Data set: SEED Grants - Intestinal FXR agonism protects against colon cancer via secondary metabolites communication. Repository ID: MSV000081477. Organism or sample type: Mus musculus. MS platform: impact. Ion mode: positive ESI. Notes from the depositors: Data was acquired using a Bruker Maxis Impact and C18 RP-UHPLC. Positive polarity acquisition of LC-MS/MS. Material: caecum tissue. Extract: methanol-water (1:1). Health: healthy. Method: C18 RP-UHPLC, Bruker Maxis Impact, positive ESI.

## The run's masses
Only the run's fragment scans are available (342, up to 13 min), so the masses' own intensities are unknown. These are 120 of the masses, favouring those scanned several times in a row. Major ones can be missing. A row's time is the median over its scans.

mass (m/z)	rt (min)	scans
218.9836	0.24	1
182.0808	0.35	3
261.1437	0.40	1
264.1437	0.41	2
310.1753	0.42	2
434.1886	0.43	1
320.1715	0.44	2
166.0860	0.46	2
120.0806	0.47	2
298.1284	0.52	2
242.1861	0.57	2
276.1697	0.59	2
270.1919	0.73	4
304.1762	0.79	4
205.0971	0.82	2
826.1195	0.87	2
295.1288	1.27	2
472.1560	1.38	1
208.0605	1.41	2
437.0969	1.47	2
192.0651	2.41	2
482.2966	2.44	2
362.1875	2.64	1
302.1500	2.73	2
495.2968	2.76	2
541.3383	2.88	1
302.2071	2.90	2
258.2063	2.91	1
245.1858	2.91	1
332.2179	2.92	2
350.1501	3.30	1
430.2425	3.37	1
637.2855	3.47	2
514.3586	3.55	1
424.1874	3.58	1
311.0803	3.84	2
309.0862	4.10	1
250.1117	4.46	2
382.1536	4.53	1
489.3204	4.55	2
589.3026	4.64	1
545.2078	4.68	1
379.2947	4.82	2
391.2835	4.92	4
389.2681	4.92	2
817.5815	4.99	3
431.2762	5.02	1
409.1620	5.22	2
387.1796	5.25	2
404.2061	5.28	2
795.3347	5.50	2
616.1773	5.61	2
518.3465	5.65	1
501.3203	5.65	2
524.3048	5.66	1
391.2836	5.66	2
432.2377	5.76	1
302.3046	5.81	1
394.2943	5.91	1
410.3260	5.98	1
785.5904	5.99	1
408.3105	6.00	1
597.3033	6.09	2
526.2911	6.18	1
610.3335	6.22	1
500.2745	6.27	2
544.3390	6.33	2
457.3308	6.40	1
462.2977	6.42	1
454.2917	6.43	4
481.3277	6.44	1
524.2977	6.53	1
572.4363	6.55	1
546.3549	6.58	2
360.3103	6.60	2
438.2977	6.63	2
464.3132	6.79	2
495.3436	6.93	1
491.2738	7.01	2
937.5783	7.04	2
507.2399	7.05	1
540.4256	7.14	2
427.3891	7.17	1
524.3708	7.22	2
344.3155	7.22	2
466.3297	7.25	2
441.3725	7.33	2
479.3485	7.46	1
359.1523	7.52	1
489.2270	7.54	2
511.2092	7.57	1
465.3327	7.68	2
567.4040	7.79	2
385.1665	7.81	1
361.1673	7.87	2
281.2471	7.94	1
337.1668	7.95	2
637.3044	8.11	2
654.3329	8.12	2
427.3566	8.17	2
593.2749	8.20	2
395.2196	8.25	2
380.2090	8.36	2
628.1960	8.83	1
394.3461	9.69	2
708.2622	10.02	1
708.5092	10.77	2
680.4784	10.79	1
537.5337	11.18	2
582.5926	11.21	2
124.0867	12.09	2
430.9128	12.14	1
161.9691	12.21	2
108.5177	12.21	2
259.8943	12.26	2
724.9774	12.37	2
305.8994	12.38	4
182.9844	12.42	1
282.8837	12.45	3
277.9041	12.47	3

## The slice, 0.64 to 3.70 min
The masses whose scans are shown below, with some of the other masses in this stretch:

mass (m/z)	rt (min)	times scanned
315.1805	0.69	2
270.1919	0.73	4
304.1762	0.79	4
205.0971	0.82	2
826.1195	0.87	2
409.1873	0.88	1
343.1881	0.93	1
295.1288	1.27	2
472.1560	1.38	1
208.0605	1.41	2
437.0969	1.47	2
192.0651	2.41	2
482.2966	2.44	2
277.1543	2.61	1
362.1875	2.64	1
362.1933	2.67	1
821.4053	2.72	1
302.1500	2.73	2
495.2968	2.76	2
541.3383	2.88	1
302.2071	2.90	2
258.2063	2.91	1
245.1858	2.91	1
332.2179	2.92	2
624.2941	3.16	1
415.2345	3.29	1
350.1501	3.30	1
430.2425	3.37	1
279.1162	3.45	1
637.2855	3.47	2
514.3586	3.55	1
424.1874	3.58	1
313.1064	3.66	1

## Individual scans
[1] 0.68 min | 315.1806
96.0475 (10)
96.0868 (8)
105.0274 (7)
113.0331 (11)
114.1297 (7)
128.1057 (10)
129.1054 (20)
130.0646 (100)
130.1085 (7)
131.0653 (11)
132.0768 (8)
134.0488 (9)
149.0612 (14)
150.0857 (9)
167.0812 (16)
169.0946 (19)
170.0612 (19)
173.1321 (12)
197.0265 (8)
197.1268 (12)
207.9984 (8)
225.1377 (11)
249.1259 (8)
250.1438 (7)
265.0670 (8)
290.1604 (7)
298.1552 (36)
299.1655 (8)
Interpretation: Ion formula probably C17H23N4O2+.
Annotated peaks: 130.0646: C9H8N+ | 132.0768: C4H10N3O2+ | 167.0812: C8H11N2O2+ | 173.1321: C13H17+ | 225.1377: C15H17N2+ (loss of C2H6N2O2) | 298.1552: C17H20N3O2+ (loss of NH3)

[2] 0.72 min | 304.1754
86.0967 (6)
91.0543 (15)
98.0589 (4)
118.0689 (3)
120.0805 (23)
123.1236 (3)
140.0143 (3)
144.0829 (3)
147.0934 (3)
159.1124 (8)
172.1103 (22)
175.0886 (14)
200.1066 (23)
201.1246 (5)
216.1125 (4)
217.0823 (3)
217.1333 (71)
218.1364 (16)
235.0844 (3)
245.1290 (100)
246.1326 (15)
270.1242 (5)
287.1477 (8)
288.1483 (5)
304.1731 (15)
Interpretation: Likely N=C(N)NCCCC1NC(=O)C(Cc2ccccc2)NC1=O or a close isomer (C15H21N5O2, [M+H]+). Likely class: Carboxylic acids and derivatives.
Annotated peaks: 86.0967: C5H12N+ | 91.0543: C7H7+ | 120.0805: C8H10N+ | 159.1124: C7H15N2O2+ | 200.1066: C13H14NO+ | 216.1125: C12H14N3O+ (loss of C3H8N2O) | 217.1333: C13H17N2O+ (loss of C2H5N3O) | 245.1290: C14H17N2O2+ (loss of CH5N3) | 304.1731: C15H22N5O2+ precursor

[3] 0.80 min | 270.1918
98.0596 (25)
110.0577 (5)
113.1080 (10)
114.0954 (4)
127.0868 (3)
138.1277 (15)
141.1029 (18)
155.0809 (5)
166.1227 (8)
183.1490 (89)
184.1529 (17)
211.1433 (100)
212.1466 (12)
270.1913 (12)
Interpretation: Tentatively cyclo(L-Leu-Arg), CC(C)CC1NC(=O)C(CCCNC(=N)N)NC1=O or a related isomer (C12H23N5O2, [M+H]+). Likely class: Carboxylic acids and derivatives.
Chance of each structure for C12H23N5O2 [M+H]+: 44% cyclo(L-Leu-Arg), CC(C)CC1NC(=O)C(CCCNC(=N)N)NC1=O | 7% CCC(C)C1NC(=O)C(CCCNC(=N)N)NC1=O (in silico) | 49% not listed
Annotated peaks: 98.0596: C5H8NO+ | 113.1080: C6H13N2+ | 138.1277: C9H16N+ | 141.1029: C7H13N2O+ | 155.0809: C7H11N2O2+ | 166.1227: C10H16NO+ | 183.1490: C10H19N2O+ (loss of C2H5N3O) | 211.1433: C11H19N2O2+ (loss of CH5N3) | 270.1913: C12H24N5O2+ precursor

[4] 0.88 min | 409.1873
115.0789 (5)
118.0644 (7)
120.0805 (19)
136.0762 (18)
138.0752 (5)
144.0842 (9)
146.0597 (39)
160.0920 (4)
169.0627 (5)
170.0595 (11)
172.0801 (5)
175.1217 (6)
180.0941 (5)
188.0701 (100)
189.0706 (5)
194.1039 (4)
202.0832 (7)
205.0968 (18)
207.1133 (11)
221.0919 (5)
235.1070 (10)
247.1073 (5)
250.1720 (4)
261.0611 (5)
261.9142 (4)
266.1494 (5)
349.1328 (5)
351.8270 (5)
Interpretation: Ion formula probably C22H25N4O4+.
Annotated peaks: 118.0644: C8H8N+ | 120.0805: C8H10N+ | 136.0762: C8H10NO+ | 138.0752: C4H12NO4+ | 146.0597: C9H8NO+ | 170.0595: C11H8NO+ | 188.0701: C11H10NO2+ | 205.0968: C11H13N2O2+ | 207.1133: C11H15N2O2+ | 221.0919: C11H13N2O3+ | 235.1070: C12H15N2O3+ | 247.1073: C13H15N2O3+ | 261.0611: C11H9N4O4+ | 266.1494: C13H20N3O3+

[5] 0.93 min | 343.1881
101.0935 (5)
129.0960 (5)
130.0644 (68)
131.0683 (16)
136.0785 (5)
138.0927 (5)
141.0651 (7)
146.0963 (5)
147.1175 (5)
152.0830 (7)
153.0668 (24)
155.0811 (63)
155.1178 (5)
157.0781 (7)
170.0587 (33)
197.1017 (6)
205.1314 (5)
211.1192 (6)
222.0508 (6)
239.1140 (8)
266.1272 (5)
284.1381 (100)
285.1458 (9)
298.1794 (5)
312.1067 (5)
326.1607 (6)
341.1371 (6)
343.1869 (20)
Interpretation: Ion formula probably C17H23N6O2+. A better scan would help confirm this.
Annotated peaks: 130.0644: C9H8N+ | 141.0651: C6H9N2O2+ | 146.0963: C10H12N+ | 147.1175: C11H15+ | 155.0811: C7H11N2O2+ | 155.1178: C8H15N2O+ | 170.0587: C9H6N4+• | 211.1192: C9H15N4O2+ | 284.1381: C16H18N3O2+ (loss of CH5N3) | 285.1458: C14H17N6O+ (loss of C3H6O) | 326.1607: C17H20N5O2+ (loss of NH3) | 343.1869: C17H23N6O2+ precursor

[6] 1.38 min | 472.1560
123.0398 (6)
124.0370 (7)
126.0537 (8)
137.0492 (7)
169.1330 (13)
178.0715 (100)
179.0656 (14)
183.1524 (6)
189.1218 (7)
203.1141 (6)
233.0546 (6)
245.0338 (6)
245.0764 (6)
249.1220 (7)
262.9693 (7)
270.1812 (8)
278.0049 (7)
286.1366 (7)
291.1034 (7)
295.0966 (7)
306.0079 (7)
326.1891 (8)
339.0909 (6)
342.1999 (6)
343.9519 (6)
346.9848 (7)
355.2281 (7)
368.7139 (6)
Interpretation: Ion formula probably C20H22N7O7+. Likely class: Carboxylic acids and derivatives.
Chance of each structure for C20H21N7O7 [M+H]+: 47% 10-Formyldihydrofolate, Nc1nc2c(c(=O)[nH]1)N=C(CN(C=O)c1ccc(C(=O)NC(CCC(=O)O)C(=O)O)cc1)CN2 | 3% Nc1nc2c(c(=O)[nH]1)N1C(=O)N(c3ccc(C(=O)NC(CCC(=O)O)C(=O)O)cc3)CC1CN2 | 50% not listed
Annotated peaks: 123.0398: C2H7N2O4+ | 179.0656: C5H11N2O5+ | 203.1141: C7H15N4O3+ | 233.0546: C11H9N2O4+ | 245.0764: C9H13N2O6+ | 291.1034: C8H15N6O6+

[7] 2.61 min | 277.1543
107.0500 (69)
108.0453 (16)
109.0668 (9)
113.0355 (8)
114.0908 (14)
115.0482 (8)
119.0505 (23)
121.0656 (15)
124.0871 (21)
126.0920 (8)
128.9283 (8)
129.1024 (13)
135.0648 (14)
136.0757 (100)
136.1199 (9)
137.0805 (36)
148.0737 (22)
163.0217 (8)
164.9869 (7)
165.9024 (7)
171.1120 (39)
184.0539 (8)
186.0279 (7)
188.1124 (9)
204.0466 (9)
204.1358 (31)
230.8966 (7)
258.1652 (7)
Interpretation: Ion formula probably C15H21N2O3+. A better scan would help confirm this.

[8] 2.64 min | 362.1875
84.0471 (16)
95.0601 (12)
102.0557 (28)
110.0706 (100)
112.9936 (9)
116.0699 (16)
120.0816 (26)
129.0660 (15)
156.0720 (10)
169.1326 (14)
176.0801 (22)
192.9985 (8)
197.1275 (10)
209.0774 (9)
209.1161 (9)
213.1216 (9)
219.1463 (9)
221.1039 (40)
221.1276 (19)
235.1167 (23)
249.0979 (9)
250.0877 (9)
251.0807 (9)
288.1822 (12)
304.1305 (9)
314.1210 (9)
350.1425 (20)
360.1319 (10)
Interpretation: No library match. No formula scored well. Fragments with one fitting formula: 129.0660 C5H9N2O2+, 116.0699 C5H10NO2+, 110.0706 C5H8N3+, 95.0601 C5H7N2+.

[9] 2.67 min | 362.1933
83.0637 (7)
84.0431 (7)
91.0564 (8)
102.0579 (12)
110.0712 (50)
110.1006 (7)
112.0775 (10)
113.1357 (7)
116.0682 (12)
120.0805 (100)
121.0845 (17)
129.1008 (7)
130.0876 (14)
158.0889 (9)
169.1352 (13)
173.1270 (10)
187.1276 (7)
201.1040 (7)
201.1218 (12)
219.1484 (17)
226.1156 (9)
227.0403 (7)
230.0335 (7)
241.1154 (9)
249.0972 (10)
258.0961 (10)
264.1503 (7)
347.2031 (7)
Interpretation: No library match. No formula scored well. Fragments with one fitting formula: 120.0805 C8H10N+, 110.0712 C5H8N3+.

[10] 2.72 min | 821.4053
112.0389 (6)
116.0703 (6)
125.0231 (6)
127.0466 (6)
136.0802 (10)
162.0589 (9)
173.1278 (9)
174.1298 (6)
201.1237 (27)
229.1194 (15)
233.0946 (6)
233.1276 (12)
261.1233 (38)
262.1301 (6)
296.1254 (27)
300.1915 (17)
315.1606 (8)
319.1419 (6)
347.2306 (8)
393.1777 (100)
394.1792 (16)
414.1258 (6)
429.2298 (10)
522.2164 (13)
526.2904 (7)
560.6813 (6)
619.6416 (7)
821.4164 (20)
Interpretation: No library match. No formula scored well. Fragments with one fitting formula: 125.0231 C6H5O3+, 116.0703 C5H10NO2+, 112.0389 C5H6NO2+.

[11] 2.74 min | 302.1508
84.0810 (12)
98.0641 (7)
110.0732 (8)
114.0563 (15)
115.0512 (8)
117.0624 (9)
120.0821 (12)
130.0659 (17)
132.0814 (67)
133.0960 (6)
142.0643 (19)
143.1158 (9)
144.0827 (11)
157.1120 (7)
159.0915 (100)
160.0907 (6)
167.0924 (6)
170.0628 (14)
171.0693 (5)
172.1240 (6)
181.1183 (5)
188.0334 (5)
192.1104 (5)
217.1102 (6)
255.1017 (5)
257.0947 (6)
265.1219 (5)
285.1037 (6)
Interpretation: Likely formula C16H19N3O3 ([M+H]+, ion C16H20N3O3+). A better scan would help confirm this.
Chance of each structure for C16H19N3O3 [M+H]+: 17% trp-pro, NC(Cc1c[nH]c2ccccc12)C(=O)N1CCCC1C(=O)O | 3% COC(=O)C1(NC(=O)C(N)Cc2c[nH]c3ccccc23)CC1 | 3% NC(Cc1cc2ccccc2[nH]1)C(=O)N1CCCC1C(=O)O | 77% not listed
Annotated peaks: 84.0810: C5H10N+ | 130.0659: C9H8N+ | 132.0814: C9H10N+ | 133.0960: C5H13N2O2+ | 142.0643: C10H8N+ | 159.0915: C10H11N2+ | 188.0334: C10H6NO3+

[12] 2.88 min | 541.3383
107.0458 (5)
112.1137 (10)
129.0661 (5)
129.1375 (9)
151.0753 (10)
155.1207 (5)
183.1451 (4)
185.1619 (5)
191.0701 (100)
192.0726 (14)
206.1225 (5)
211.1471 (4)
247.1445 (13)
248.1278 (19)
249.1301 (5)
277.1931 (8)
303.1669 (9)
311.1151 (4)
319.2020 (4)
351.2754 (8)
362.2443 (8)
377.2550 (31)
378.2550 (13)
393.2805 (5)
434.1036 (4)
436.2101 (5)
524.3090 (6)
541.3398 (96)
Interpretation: Likely formula C30H44N4O5 ([M+H]+, ion C30H45N4O5+).
Annotated peaks: 107.0458: C2H7N2O3+ | 129.0661: C5H9N2O2+ | 129.1375: C7H17N2+ | 151.0753: C9H11O2+ | 191.0701: C11H11O3+ | 211.1471: C16H19+ | 247.1445: C14H19N2O2+ | 248.1278: C14H18NO3+ | 303.1669: C12H23N4O5+ | 319.2020: C18H27N2O3+ | 351.2754: C19H35N4O2+ | 362.2443: C20H32N3O3+ | 377.2550: C20H33N4O3+ | 378.2550: C26H34O2+• | 541.3398: C30H45N4O5+ precursor

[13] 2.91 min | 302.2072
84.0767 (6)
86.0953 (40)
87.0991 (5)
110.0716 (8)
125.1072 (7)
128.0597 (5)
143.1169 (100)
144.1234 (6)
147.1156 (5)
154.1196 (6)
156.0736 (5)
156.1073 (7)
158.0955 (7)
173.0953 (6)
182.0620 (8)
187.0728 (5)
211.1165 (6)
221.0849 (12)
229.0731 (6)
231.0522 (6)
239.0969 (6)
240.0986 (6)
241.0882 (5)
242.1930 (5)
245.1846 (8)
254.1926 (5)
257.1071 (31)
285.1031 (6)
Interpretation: Likely formula C14H27N3O4 ([M+H]+, ion C14H28N3O4+).
Chance of each structure for C14H27N3O4 [M+H]+: 20% Gly-Ile-Ile, CCC(C)C(NC(=O)C(NC(=O)CN)C(C)CC)C(=O)O | 13% Val-Ala-Ile, CCC(C)C(NC(=O)C(C)NC(=O)C(N)C(C)C)C(=O)O | 11% Gly-Leu-Ile, CCC(C)C(NC(=O)C(CC(C)C)NC(=O)CN)C(=O)O | 7% Gly-Ile-Leu, CCC(C)C(NC(=O)CN)C(=O)NC(CC(C)C)C(=O)O | 5% Ala-Val-Ile, CCC(C)C(NC(=O)C(NC(=O)C(C)N)C(C)C)C(=O)O | 44% not listed
Annotated peaks: 110.0716: C5H8N3+ | 125.1072: C7H13N2+ | 143.1169: C7H15N2O+ | 147.1156: C11H15+ | 158.0955: C11H12N+ | 173.0953: C12H13O+

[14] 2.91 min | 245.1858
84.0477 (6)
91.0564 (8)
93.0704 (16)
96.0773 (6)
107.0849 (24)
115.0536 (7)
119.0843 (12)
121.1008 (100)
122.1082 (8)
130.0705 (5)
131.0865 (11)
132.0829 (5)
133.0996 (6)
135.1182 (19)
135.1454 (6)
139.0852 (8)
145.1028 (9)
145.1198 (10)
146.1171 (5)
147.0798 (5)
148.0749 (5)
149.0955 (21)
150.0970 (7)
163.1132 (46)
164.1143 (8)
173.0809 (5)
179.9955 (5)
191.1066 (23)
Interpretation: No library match. No formula scored well. Fragments with one fitting formula: 121.1008 C9H13+, 107.0849 C8H11+.

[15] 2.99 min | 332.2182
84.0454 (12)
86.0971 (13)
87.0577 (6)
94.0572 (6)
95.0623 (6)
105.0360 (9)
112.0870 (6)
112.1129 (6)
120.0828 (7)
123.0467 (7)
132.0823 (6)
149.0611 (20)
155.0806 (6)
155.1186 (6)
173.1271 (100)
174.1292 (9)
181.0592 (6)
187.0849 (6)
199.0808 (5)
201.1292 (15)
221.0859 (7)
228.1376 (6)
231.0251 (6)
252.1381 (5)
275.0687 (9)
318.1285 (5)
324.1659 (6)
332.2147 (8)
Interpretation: Ion formula probably C15H30N3O5+. A better scan would help confirm this.

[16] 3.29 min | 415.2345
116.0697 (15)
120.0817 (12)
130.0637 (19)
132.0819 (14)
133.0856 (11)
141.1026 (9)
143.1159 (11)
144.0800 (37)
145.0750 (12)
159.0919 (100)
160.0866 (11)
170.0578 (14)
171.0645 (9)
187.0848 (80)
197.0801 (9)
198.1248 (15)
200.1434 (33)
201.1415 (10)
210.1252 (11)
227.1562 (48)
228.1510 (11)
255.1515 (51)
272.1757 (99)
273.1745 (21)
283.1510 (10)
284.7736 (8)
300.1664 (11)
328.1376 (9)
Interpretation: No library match. No formula scored well. Fragments with one fitting formula: 160.0866 C9H10N3+, 159.0919 C10H11N2+, 144.0800 C10H10N+, 141.1026 C7H13N2O+, 133.0856 C6H13O3+.

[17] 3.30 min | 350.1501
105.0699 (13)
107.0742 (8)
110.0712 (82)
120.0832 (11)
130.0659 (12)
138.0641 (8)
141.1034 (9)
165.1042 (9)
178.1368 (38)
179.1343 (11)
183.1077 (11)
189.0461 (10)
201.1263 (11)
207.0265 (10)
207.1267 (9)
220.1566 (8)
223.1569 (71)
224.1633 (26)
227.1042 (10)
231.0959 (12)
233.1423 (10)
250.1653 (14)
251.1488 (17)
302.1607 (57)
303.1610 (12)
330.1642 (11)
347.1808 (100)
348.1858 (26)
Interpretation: Ion formula C20H20N3O3+; adduct and structure open. A better scan would help confirm this. Some main peaks are unassigned, so the spectrum may be mixed.

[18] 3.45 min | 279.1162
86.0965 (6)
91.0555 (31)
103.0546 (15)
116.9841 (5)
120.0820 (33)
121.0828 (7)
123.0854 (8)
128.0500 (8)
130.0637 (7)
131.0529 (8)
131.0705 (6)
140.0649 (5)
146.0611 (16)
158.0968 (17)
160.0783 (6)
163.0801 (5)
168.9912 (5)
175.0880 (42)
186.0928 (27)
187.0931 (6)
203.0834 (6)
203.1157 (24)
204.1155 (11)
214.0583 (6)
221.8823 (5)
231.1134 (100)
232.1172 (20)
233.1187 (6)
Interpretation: Ion formula probably C14H19N2O2S+. A better scan would help confirm this.

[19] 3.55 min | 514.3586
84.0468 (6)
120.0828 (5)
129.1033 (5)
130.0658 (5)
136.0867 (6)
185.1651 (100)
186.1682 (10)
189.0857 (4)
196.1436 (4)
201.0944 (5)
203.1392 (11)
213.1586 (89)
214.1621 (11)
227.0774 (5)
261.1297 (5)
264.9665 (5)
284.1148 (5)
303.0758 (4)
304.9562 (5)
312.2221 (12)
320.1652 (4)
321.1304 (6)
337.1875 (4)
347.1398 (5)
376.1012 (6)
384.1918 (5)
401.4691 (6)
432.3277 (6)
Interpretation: Ion formula probably C25H48N5O6+. A better scan would help confirm this.
Chance of each structure for C25H47N5O6 [M+H]+: 6% CCC(NC(=O)C(NC(=O)C(N)C(C)C)C(C)C)C(=O)NC(CC(C)C)C(=O)NC(C(=O)O)C(C)C | 4% CCC(NC(=O)C(N)C(C)C)C(=O)NC(C(=O)NC(C(=O)NC(CC(C)C)C(=O)O)C(C)C)C(C)C (in silico) | 90% not listed
Annotated peaks: 130.0658: C9H8N+ | 136.0867: C7H10N3+ | 185.1651: C10H21N2O+ | 196.1436: C10H18N3O+ | 203.1392: C9H19N2O3+ | 213.1586: C11H21N2O2+ | 227.0774: C8H11N4O4+

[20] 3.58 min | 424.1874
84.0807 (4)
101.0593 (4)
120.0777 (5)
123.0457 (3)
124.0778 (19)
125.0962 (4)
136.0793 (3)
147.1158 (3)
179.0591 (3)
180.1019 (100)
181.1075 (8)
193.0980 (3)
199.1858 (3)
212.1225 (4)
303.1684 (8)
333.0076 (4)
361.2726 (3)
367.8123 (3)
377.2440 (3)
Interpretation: Ion formula probably C20H30N3O5S+. A better scan would help confirm this.
Annotated peaks: 125.0962: C8H13O+ | 180.1019: C10H14NO2+

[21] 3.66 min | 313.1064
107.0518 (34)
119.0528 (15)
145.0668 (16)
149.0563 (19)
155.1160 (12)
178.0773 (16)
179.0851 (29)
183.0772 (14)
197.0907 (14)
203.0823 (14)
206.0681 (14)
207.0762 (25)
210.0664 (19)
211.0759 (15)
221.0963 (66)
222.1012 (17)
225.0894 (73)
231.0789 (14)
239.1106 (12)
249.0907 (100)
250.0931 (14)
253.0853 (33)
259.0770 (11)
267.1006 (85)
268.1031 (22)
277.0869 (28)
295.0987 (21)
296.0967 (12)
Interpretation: Ion formula probably C18H17O5+. A better scan would help confirm this.

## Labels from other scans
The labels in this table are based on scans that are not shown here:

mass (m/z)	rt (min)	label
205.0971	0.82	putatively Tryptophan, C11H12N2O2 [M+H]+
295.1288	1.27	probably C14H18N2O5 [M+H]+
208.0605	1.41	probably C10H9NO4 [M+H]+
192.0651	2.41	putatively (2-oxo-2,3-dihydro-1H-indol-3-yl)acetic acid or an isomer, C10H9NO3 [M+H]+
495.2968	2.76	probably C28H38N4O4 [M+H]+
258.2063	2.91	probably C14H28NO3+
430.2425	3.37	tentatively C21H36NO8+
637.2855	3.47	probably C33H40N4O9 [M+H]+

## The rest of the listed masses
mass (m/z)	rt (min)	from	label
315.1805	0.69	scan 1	tentatively C17H23N4O2+
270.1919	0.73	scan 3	tentatively cyclo(L-Leu-Arg) or an isomer, C12H23N5O2 [M+H]+
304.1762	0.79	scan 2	likely N=C(N)NCCCC1NC(=O)C(Cc2ccccc2)NC1=O or an isomer, C15H21N5O2 [M+H]+
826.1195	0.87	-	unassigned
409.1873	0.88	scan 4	tentatively C22H25N4O4+
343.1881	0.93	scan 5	tentatively C17H23N6O2+
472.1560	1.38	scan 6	tentatively C20H22N7O7+
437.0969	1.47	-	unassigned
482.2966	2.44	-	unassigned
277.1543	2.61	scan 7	tentatively C15H21N2O3+
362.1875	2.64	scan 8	unassigned
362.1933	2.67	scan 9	unassigned
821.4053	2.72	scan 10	unassigned
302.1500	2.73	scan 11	probably C16H19N3O3 [M+H]+
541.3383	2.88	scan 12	probably C30H44N4O5 [M+H]+
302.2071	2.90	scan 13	probably C14H27N3O4 [M+H]+
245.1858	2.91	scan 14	unassigned
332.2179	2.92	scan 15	tentatively C15H30N3O5+
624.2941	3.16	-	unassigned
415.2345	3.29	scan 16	unassigned
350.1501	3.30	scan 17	probably C20H20N3O3+ (the spectrum may be mixed)
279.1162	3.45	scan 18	tentatively C14H19N2O2S+
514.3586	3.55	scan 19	tentatively C25H48N5O6+
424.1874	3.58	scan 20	tentatively C20H30N3O5S+
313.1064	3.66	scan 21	tentatively C18H17O5+